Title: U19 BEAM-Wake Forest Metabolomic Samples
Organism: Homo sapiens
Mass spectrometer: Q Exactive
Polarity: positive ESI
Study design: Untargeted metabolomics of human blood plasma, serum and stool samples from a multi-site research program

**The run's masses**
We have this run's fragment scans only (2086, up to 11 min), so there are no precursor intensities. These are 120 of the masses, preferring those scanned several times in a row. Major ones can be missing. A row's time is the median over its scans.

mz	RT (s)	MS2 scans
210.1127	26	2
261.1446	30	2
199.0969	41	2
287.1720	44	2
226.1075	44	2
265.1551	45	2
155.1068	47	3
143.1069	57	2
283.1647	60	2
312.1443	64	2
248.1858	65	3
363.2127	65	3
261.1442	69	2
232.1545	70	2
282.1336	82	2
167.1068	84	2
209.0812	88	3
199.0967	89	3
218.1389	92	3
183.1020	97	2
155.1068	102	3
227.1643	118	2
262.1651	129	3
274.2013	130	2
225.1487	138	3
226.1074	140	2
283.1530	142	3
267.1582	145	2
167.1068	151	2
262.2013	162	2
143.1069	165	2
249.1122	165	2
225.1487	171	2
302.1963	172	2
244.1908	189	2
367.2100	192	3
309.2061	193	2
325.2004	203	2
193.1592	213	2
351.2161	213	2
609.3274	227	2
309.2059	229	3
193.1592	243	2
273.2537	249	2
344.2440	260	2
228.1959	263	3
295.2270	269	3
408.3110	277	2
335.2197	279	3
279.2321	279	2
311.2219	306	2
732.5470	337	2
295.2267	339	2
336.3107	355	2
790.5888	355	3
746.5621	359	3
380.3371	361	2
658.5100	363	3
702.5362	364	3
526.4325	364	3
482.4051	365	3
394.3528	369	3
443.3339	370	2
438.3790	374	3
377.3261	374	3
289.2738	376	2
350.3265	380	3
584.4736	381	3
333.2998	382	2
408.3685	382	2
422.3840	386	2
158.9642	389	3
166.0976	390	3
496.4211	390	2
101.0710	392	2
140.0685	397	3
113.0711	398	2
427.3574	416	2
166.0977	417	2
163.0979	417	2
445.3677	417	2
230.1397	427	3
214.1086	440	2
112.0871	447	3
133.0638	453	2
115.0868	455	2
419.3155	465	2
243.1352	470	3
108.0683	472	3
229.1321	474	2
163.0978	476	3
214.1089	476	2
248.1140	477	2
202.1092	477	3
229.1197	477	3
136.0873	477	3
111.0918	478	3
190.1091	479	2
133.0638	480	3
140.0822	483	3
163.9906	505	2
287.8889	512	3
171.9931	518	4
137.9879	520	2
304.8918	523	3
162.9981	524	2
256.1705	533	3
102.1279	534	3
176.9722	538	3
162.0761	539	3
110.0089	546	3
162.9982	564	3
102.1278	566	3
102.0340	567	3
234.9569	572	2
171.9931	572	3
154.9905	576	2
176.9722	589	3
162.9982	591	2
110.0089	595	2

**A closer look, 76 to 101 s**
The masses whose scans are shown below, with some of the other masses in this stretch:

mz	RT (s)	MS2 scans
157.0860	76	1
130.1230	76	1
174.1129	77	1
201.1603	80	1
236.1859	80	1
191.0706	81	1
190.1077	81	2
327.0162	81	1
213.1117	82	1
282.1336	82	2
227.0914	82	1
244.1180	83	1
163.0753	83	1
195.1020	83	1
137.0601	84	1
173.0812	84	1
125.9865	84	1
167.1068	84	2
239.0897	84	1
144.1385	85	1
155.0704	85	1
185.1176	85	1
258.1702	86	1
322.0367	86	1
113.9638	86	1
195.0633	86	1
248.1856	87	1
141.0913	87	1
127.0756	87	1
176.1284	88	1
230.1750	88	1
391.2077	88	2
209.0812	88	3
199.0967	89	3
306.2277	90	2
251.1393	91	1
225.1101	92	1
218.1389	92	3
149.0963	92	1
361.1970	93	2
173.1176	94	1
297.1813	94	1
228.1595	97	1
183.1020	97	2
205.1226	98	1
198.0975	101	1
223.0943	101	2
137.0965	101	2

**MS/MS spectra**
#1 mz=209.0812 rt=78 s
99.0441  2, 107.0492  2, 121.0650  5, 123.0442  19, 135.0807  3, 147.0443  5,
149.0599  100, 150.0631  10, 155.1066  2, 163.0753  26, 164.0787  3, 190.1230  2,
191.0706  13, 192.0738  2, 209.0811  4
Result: Composition C11H13O4+; not identified further.
Assigned peaks:
- 121.0650 C8H9O+ (C3H4O3 lost)
- 123.0442 C7H7O2+ (C4H6O2 lost)
- 147.0443 C9H7O2+ (C2H6O2 lost)
- 149.0599 C9H9O2+ (C2H4O2 lost)
- 163.0753 C10H11O2+ (CH2O2 lost)
- 191.0706 C11H11O3+ (H2O lost)
- 209.0811 precursor

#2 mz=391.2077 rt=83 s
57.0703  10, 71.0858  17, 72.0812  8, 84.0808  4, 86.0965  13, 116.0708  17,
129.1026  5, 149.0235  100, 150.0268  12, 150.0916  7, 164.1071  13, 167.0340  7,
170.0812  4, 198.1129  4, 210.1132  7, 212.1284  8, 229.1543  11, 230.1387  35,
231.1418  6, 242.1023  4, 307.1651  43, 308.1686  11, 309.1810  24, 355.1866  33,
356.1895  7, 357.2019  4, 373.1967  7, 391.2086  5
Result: Ion C17H31N2O8+, likely [M+H]+ of C17H30N2O8; structure open. This scan alone may not settle the call.
Structure candidates for C17H30N2O8 [M+H]+, most likely first:
- CC(C)CC(NCC(=O)C(O)C(O)C(O)CO)C(=O)N1CCCC1C(=O)O (in silico): 0.13
- something else: 0.87
Assigned peaks:
- 57.0703 C4H9+
- 71.0858 C5H11+
- 72.0812 C4H10N+
- 84.0808 C5H10N+
- 86.0965 C5H12N+
- 116.0708 C5H10NO2+
- 129.1026 C6H13N2O+
- 149.0235 C8H5O3+
- 150.0916 C9H12NO+
- 164.1071 C10H14NO+
- 167.0340 C8H7O4+
- 210.1132 C11H16NO3+ (C6H15NO5 lost)
- 212.1284 C11H18NO3+ (C6H13NO5 lost)
- 229.1543 C11H21N2O3+ (C6H10O5 lost)
- 230.1387 C11H20NO4+ (C6H11NO4 lost)
- 242.1023 C11H16NO5+ (C6H15NO3 lost)
- 307.1651 C16H23N2O4+
- 309.1810 C16H25N2O4+
- 355.1866 C17H27N2O6+ (2 H2O lost)
- 373.1967 C17H29N2O7+ (H2O lost)
- 391.2086 precursor

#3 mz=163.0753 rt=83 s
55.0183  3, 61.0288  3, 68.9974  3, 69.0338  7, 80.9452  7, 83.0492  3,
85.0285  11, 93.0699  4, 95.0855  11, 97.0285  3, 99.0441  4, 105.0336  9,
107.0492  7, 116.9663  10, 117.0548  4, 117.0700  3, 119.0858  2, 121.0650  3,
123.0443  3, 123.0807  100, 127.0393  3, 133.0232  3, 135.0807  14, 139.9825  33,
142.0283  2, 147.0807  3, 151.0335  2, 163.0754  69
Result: Composition C10H11O2+; not identified further.
Assigned peaks:
- 69.0338 C4H5O+ (C6H6O lost)
- 85.0285 C4H5O2+ (C6H6 lost)
- 99.0441 C5H7O2+ (C5H4 lost)
- 105.0336 C7H5O+ (C3H6O lost)
- 107.0492 C7H7O+ (C3H4O lost)
- 135.0807 C9H11O+ (CO lost)
- 163.0754 precursor

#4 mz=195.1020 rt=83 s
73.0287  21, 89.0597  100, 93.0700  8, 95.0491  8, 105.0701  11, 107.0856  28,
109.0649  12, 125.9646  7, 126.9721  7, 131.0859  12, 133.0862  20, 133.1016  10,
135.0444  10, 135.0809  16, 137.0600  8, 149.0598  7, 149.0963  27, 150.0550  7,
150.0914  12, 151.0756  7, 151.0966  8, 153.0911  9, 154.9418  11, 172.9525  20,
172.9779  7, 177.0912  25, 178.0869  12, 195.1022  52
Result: Composition C11H15O3+; not identified further.
Assigned peaks:
- 73.0287 C3H5O2+ (C8H10O lost)
- 93.0700 C7H9+ (C4H6O3 lost)
- 95.0491 C6H7O+ (C5H8O2 lost)
- 105.0701 C8H9+ (C3H6O3 lost)
- 107.0856 C8H11+ (C3H4O3 lost)
- 109.0649 C7H9O+ (C4H6O2 lost)
- 131.0859 C10H11+ (CH2O2 + H2O lost)
- 133.1016 C10H13+ (CH2O3 lost)
- 135.0444 C8H7O2+ (C3H8O lost)
- 135.0809 C9H11O+ (C2H4O2 lost)
- 137.0600 C8H9O2+ (C3H6O lost)
- 149.0598 C9H9O2+ (C2H6O lost)
- 149.0963 C10H13O+ (CH2O2 lost)
- 151.0756 C9H11O2+ (C2H4O lost)
- 153.0911 C9H13O2+ (C2H2O lost)
- 177.0912 C11H13O2+ (H2O lost)
- 195.1022 precursor

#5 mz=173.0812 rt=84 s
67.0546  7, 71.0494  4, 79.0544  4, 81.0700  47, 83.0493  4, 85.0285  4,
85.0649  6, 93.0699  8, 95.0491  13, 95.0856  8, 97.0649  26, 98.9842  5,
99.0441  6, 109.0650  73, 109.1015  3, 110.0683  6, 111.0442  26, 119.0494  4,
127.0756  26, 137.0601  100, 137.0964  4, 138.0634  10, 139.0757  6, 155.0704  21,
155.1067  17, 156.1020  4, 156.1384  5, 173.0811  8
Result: Composition C8H13O4+; not identified further.
Assigned peaks:
- 67.0546 C5H7+ (C3H6O4 lost)
- 79.0544 C6H7+ (C2H6O4 lost)
- 81.0700 C6H9+ (C2H4O4 lost)
- 85.0285 C4H5O2+ (C4H8O2 lost)
- 85.0649 C5H9O+ (C3H4O3 lost)
- 93.0699 C7H9+ (CH4O4 lost)
- 95.0491 C6H7O+ (C2H6O3 lost)
- 95.0856 C7H11+ (CH2O4 lost)
- 97.0649 C6H9O+ (C2H4O3 lost)
- 99.0441 C5H7O2+ (C3H6O2 lost)
- 109.0650 C7H9O+ (CH2O2 + H2O lost)
- 111.0442 C6H7O2+ (C2H6O2 lost)
- 127.0756 C7H11O2+ (CH2O2 lost)
- 137.0601 C8H9O2+ (2 H2O lost)
- 155.0704 C8H11O3+ (H2O lost)
- 173.0811 precursor

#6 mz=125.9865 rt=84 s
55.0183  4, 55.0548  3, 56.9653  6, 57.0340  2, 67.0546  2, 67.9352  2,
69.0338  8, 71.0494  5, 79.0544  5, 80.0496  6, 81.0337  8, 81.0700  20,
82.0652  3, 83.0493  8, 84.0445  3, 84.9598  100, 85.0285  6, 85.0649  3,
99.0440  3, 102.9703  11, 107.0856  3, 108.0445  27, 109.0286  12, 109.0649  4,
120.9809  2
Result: Reads as calcium adduct ion (CaC3H4NO2+).

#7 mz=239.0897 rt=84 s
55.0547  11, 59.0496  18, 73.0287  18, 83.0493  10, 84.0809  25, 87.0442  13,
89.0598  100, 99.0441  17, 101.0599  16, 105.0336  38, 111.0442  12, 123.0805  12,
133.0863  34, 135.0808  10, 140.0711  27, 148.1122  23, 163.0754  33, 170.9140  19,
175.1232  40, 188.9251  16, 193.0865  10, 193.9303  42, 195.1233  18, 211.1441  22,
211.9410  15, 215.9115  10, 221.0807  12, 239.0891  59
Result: Low-mass fragments fit 133.0863 C6H13O3+, 123.0805 C8H11O+, 111.0442 C6H7O2+, 101.0599 C5H9O2+, 99.0441 C5H7O2+, 89.0598 C4H9O2+, 87.0442 C4H7O2+, 84.0809 C5H10N+, 83.0493 C5H7O+, 73.0287 C3H5O2+, 59.0496 C3H7O+, 55.0547 C4H7+.

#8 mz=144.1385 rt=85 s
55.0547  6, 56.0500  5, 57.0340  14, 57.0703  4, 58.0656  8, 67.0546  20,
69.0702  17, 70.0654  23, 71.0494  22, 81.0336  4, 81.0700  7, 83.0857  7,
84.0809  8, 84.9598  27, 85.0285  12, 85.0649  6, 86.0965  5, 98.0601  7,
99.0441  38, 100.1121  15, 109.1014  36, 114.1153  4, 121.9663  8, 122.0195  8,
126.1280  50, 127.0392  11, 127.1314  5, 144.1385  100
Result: Ion C8H18NO+, likely [M+H]+ of C8H17NO; structure open.
Assigned peaks:
- 55.0547 C4H7+ (C4H11NO lost)
- 56.0500 C3H6N+ (C5H12O lost)
- 57.0340 C3H5O+ (C5H13N lost)
- 57.0703 C4H9+ (C4H9NO lost)
- 58.0656 C3H8N+ (C5H10O lost)
- 67.0546 C5H7+
- 69.0702 C5H9+ (C3H9NO lost)
- 70.0654 C4H8N+ (C4H10O lost)
- 71.0494 C4H7O+ (C4H11N lost)
- 81.0700 C6H9+
- 83.0857 C6H11+ (C2H7NO lost)
- 84.0809 C5H10N+ (C3H8O lost)
- 85.0649 C5H9O+ (C3H9N lost)
- 86.0965 C5H12N+ (C3H6O lost)
- 100.1121 C6H14N+ (C2H4O lost)
- 109.1014 C8H13+ (H2O + NH3 lost)
- 126.1280 C8H16N+ (H2O lost)
- 144.1385 precursor

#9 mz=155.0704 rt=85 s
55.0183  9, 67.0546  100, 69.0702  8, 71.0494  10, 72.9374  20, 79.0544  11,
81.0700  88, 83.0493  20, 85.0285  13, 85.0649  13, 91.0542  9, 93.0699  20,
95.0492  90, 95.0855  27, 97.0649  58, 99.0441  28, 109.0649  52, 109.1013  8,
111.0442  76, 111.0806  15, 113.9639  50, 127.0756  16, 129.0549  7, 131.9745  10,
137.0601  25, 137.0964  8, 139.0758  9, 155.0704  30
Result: Composition C8H11O3+; not identified further.
Assigned peaks:
- 55.0183 C3H3O+ (C5H8O2 lost)
- 67.0546 C5H7+ (C3H4O3 lost)
- 69.0702 C5H9+ (C3H2O3 lost)
- 71.0494 C4H7O+ (C4H4O2 lost)
- 79.0544 C6H7+ (C2H4O3 lost)
- 81.0700 C6H9+ (C2H2O3 lost)
- 83.0493 C5H7O+ (C3H4O2 lost)
- 85.0285 C4H5O2+ (C4H6O lost)
- 85.0649 C5H9O+ (C3H2O2 lost)
- 91.0542 C7H7+ (CH2O2 + H2O lost)
- 93.0699 C7H9+ (CH2O3 lost)
- 95.0492 C6H7O+ (C2H4O2 lost)
- 97.0649 C6H9O+ (C2H2O2 lost)
- 99.0441 C5H7O2+ (C3H4O lost)
- 109.0649 C7H9O+ (CH2O2 lost)
- 111.0442 C6H7O2+ (C2H4O lost)
- 111.0806 C7H11O+ (CO2 lost)
- 127.0756 C7H11O2+ (CO lost)
- 129.0549 C6H9O3+ (C2H2 lost)
- 137.0601 C8H9O2+ (H2O lost)
- 155.0704 precursor

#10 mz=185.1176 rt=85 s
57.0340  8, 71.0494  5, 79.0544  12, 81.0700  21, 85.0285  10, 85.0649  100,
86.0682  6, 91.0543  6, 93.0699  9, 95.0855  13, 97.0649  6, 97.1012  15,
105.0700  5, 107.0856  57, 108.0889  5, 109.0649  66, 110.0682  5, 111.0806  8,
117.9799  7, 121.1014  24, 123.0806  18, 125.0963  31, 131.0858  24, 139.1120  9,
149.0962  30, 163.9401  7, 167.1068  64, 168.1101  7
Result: Composition C10H17O3+; not identified further.
Assigned peaks:
- 57.0340 C3H5O+ (C7H12O2 lost)
- 71.0494 C4H7O+ (C6H10O2 lost)
- 79.0544 C6H7+ (C4H10O3 lost)
- 81.0700 C6H9+ (C4H8O3 lost)
- 85.0285 C4H5O2+ (C6H12O lost)
- 85.0649 C5H9O+ (C5H8O2 lost)
- 91.0543 C7H7+
- 93.0699 C7H9+ (C3H8O3 lost)
- 95.0855 C7H11+ (C3H6O3 lost)
- 97.0649 C6H9O+ (C4H8O2 lost)
- 97.1012 C7H13+ (C3H4O3 lost)
- 105.0700 C8H9+
- 107.0856 C8H11+ (C2H6O3 lost)
- 109.0649 C7H9O+ (C3H8O2 lost)
- 111.0806 C7H11O+ (C3H6O2 lost)
- 121.1014 C9H13+ (CH2O2 + H2O lost)
- 123.0806 C8H11O+ (C2H6O2 lost)
- 125.0963 C8H13O+ (C2H4O2 lost)
- 131.0858 C10H11+ (3 H2O lost)
- 139.1120 C9H15O+ (CH2O2 lost)
- 149.0962 C10H13O+ (2 H2O lost)
- 167.1068 C10H15O2+ (H2O lost)

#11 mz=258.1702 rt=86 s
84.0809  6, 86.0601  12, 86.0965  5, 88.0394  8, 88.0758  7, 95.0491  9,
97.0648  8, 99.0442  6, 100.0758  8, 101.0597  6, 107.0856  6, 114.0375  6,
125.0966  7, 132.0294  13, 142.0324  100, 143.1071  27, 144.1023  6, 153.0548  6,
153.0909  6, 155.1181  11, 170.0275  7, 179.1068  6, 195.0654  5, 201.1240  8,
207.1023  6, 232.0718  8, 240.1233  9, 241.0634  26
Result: Best ion formula, uncertain: C13H24NO4+. This scan alone may not settle the call. Some main peaks are unassigned, so the spectrum may be mixed.

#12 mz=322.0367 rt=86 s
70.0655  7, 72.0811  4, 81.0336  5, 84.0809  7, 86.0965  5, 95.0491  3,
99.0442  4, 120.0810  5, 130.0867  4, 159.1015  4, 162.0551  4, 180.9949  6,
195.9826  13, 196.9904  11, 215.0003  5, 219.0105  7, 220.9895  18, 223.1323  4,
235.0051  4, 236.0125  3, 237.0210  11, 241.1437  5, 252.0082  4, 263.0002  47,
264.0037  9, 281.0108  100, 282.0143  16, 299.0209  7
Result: Low-mass fragments fit 86.0965 C5H12N+, 84.0809 C5H10N+, 70.0655 C4H8N+.

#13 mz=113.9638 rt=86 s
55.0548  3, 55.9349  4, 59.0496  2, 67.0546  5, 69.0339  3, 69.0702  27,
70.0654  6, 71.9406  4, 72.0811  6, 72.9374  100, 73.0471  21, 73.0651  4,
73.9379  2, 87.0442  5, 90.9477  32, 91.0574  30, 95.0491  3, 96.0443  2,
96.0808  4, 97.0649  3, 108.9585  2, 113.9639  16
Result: Reads as iron adduct ion (FeC2H4NO+).

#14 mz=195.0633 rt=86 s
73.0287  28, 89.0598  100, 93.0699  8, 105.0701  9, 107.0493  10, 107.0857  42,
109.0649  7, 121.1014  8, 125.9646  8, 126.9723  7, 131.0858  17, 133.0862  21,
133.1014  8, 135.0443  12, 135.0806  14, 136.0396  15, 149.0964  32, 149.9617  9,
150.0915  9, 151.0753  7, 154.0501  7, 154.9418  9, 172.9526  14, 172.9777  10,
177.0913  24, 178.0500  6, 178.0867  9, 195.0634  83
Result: Low-mass fragments fit 154.0501 C7H8NO3+, 135.0806 C9H11O+, 109.0649 C7H9O+, 107.0857 C8H11+, 107.0493 C7H7O+, 93.0699 C7H9+, 89.0598 C4H9O2+, 73.0287 C3H5O2+.

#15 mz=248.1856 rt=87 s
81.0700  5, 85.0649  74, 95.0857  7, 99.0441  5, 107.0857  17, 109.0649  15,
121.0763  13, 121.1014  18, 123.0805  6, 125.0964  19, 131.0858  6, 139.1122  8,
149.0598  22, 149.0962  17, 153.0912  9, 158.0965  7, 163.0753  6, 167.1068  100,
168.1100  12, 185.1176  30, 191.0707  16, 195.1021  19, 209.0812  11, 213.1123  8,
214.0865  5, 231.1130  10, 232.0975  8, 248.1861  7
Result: Ion C12H26NO4+, likely [M+NH4]+ of C12H22O4; structure open.
Assigned peaks:
- 81.0700 C6H9+
- 85.0649 C5H9O+ (C7H17NO3 lost)
- 95.0857 C7H11+
- 99.0441 C5H7O2+
- 107.0857 C8H11+
- 109.0649 C7H9O+
- 121.1014 C9H13+
- 123.0805 C8H11O+
- 125.0964 C8H13O+
- 131.0858 C10H11+
- 139.1122 C9H15O+
- 149.0962 C10H13O+
- 153.0912 C9H13O2+
- 167.1068 C10H15O2+
- 185.1176 C10H17O3+
- 248.1861 precursor

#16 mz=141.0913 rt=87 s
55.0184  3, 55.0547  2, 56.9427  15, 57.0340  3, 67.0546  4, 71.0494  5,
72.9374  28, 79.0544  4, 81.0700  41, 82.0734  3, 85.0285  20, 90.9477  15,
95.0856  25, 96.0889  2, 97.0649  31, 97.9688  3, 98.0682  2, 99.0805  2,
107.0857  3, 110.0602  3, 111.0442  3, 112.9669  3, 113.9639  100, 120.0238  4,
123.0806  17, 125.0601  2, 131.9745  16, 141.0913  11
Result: Composition C8H13O2+; not identified further. Some main peaks are unassigned, so the spectrum may be mixed.

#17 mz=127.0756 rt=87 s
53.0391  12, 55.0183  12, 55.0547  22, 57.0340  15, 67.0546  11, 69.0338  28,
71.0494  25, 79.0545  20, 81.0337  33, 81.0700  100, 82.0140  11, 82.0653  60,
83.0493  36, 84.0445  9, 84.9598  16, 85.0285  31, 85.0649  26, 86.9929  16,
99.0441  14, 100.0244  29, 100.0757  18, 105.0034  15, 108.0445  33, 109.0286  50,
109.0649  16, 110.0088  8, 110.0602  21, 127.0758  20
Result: Ion C7H11O2+, likely [M+H]+ of C7H10O2; structure open.
Assigned peaks:
- 53.0391 C4H5+ (C3H6O2 lost)
- 55.0183 C3H3O+ (C4H8O lost)
- 55.0547 C4H7+ (C3H4O2 lost)
- 57.0340 C3H5O+ (C4H6O lost)
- 67.0546 C5H7+ (C2H4O2 lost)
- 69.0338 C4H5O+ (C3H6O lost)
- 71.0494 C4H7O+ (C3H4O lost)
- 79.0545 C6H7+ (CH4O2 lost)
- 81.0337 C5H5O+ (C2H6O lost)
- 81.0700 C6H9+ (CH2O2 lost)
- 83.0493 C5H7O+ (C2H4O lost)
- 85.0285 C4H5O2+ (C3H6 lost)
- 85.0649 C5H9O+ (C2H2O lost)
- 99.0441 C5H7O2+ (C2H4 lost)
- 109.0649 C7H9O+ (H2O lost)
- 127.0758 precursor

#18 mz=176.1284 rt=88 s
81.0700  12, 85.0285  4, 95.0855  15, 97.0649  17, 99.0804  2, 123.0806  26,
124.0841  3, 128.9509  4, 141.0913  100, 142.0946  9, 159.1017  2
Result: Ion C8H18NO3+, likely [M+NH4]+ of C8H14O3; structure open.
Assigned peaks:
- 81.0700 C6H9+
- 85.0285 C4H5O2+
- 95.0855 C7H11+
- 97.0649 C6H9O+
- 123.0806 C8H11O+ (2 H2O + NH3 lost)
- 141.0913 C8H13O2+ (H2O + NH3 lost)

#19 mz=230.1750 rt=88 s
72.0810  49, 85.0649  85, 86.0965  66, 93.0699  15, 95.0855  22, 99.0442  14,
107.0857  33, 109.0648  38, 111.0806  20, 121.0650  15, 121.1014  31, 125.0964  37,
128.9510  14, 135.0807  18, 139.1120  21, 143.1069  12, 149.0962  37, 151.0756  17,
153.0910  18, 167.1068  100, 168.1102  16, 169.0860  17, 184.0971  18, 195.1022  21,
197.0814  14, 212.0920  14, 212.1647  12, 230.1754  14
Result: Composition C12H24NO3+; not identified further.
Assigned peaks:
- 85.0649 C5H9O+ (C7H15NO2 lost)
- 93.0699 C7H9+
- 95.0855 C7H11+ (C5H13NO3 lost)
- 99.0442 C5H7O2+ (C7H17NO lost)
- 107.0857 C8H11+
- 109.0648 C7H9O+
- 111.0806 C7H11O+ (C5H13NO2 lost)
- 121.0650 C8H9O+
- 121.1014 C9H13+
- 125.0964 C8H13O+ (C4H11NO2 lost)
- 135.0807 C9H11O+
- 139.1120 C9H15O+ (C3H9NO2 lost)
- 143.1069 C8H15O2+ (C4H9NO lost)
- 149.0962 C10H13O+
- 153.0910 C9H13O2+
- 167.1068 C10H15O2+
- 212.1647 C12H22NO2+ (H2O lost)
- 230.1754 precursor

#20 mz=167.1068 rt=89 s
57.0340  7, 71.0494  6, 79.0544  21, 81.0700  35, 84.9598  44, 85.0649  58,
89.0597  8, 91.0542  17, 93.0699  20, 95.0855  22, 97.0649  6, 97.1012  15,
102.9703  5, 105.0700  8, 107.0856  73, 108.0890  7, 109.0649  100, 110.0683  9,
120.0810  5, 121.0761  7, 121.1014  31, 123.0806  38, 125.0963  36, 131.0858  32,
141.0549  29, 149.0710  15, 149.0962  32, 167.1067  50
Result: Composition C10H15O2+; not identified further.
Assigned peaks:
- 57.0340 C3H5O+ (C7H10O lost)
- 71.0494 C4H7O+ (C6H8O lost)
- 79.0544 C6H7+ (C4H8O2 lost)
- 81.0700 C6H9+ (C4H6O2 lost)
- 85.0649 C5H9O+ (C5H6O lost)
- 91.0542 C7H7+ (C3H8O2 lost)
- 93.0699 C7H9+ (C3H6O2 lost)
- 95.0855 C7H11+ (C3H4O2 lost)
- 97.0649 C6H9O+ (C4H6O lost)
- 97.1012 C7H13+ (C3H2O2 lost)
- 105.0700 C8H9+ (C2H6O2 lost)
- 107.0856 C8H11+ (C2H4O2 lost)
- 109.0649 C7H9O+ (C3H6O lost)
- 121.1014 C9H13+ (CH2O2 lost)
- 123.0806 C8H11O+ (C2H4O lost)
- 125.0963 C8H13O+ (C2H2O lost)
- 131.0858 C10H11+ (2 H2O lost)
- 149.0962 C10H13O+ (H2O lost)
- 167.1067 precursor

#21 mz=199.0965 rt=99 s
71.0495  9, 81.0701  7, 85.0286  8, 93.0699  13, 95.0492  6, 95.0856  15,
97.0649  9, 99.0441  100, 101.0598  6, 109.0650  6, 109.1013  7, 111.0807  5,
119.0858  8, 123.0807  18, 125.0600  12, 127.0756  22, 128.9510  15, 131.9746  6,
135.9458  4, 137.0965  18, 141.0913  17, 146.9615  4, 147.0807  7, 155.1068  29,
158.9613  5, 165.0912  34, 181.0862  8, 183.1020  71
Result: Composition C10H15O4+; not identified further.
Assigned peaks:
- 71.0495 C4H7O+ (C6H8O3 lost)
- 81.0701 C6H9+ (C4H6O4 lost)
- 85.0286 C4H5O2+ (C6H10O2 lost)
- 93.0699 C7H9+ (C3H6O4 lost)
- 95.0492 C6H7O+ (C4H8O3 lost)
- 95.0856 C7H11+ (C3H4O4 lost)
- 97.0649 C6H9O+ (C4H6O3 lost)
- 99.0441 C5H7O2+ (C5H8O2 lost)
- 101.0598 C5H9O2+ (C5H6O2 lost)
- 109.0650 C7H9O+ (C3H6O3 lost)
- 109.1013 C8H13+ (C2H2O4 lost)
- 111.0807 C7H11O+ (C3H4O3 lost)
- 119.0858 C9H11+ (CH4O4 lost)
- 123.0807 C8H11O+ (C2H4O3 lost)
- 125.0600 C7H9O2+ (C3H6O2 lost)
- 127.0756 C7H11O2+ (C3H4O2 lost)
- 137.0965 C9H13O+ (CH2O3 lost)
- 141.0913 C8H13O2+ (C2H2O2 lost)
- 155.1068 C9H15O2+ (CO2 lost)
- 181.0862 C10H13O3+ (H2O lost)

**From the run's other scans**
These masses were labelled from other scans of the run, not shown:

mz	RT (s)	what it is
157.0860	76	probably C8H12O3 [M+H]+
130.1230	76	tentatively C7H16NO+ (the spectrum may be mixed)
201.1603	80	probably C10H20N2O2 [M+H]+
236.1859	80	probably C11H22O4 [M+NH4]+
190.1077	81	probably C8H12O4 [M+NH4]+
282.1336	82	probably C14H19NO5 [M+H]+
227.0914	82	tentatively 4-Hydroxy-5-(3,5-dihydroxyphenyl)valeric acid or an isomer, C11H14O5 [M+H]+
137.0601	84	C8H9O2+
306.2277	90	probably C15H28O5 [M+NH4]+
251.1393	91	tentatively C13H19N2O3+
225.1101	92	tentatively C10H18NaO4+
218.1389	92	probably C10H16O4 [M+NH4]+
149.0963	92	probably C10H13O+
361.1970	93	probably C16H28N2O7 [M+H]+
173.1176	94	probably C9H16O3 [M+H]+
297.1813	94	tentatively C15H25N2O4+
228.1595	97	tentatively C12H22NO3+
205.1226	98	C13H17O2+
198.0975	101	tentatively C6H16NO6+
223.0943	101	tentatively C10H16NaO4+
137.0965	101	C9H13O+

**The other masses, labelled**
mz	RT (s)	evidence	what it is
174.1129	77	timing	probably [M+NH4]+ of the molecule that gives 157.0860 (C8H12O3)
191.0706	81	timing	probably [M+H-2H2O]+ of the molecule that gives 227.0914 (C11H14O5)
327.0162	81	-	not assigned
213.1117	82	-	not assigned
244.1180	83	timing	probably [M+NH4]+ of the molecule that gives 227.0914 (C11H14O5)
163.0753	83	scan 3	C10H11O2+
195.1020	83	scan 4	C11H15O3+
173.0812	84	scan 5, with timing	probably [M+H]+ of the molecule that gives 190.1077 (C8H12O4)
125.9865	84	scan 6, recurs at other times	probably a calcium adduct ion (perhaps background, or a peak's tail)
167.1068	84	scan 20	C10H15O2+
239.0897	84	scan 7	not assigned
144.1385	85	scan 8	probably C8H17NO [M+H]+
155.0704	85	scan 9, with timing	probably [M+H-H2O]+ of the molecule that gives 190.1077 (C8H12O4)
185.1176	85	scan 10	C10H17O3+
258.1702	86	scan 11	tentatively C13H24NO4+ (the spectrum may be mixed)
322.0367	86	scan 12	not assigned
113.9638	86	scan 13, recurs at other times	probably an iron adduct ion (perhaps background, or a peak's tail)
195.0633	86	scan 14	not assigned
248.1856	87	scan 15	probably C12H22O4 [M+NH4]+
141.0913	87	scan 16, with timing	probably [M+H-H2O]+ of the molecule that gives 176.1284 (C8H14O3)
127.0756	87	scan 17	probably C7H10O2 [M+H]+
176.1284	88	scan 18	probably C8H14O3 [M+NH4]+
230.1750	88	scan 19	C12H24NO3+
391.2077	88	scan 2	probably C17H30N2O8 [M+H]+
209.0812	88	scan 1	C11H13O4+
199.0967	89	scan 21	C10H15O4+
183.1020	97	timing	probably [M+H-H2O]+ of the molecule that gives 218.1389 (C10H16O4)

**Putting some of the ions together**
- At 76 s, 2 masses probably come from one molecule, C8H12O3: 157.0860 [M+H]+ and 174.1129 [M+NH4]+.
- At 81 s, 3 masses probably come from one molecule, C8H12O4: 190.1077 [M+NH4]+, 173.0812 [M+H]+ and 155.0704 [M+H-H2O]+.
- At 82 s, 3 masses probably come from one molecule, tentatively 4-Hydroxy-5-(3,5-dihydroxyphenyl)valeric acid or an isomer (C11H14O5): 227.0914 [M+H]+, 244.1180 [M+NH4]+ and 191.0706 [M+H-2H2O]+.
- At 88 s, 2 masses probably come from one molecule, C8H14O3: 176.1284 [M+NH4]+ and 141.0913 [M+H-H2O]+.
- At 92 s, 2 masses probably come from one molecule, C10H16O4: 218.1389 [M+NH4]+ and 183.1020 [M+H-H2O]+.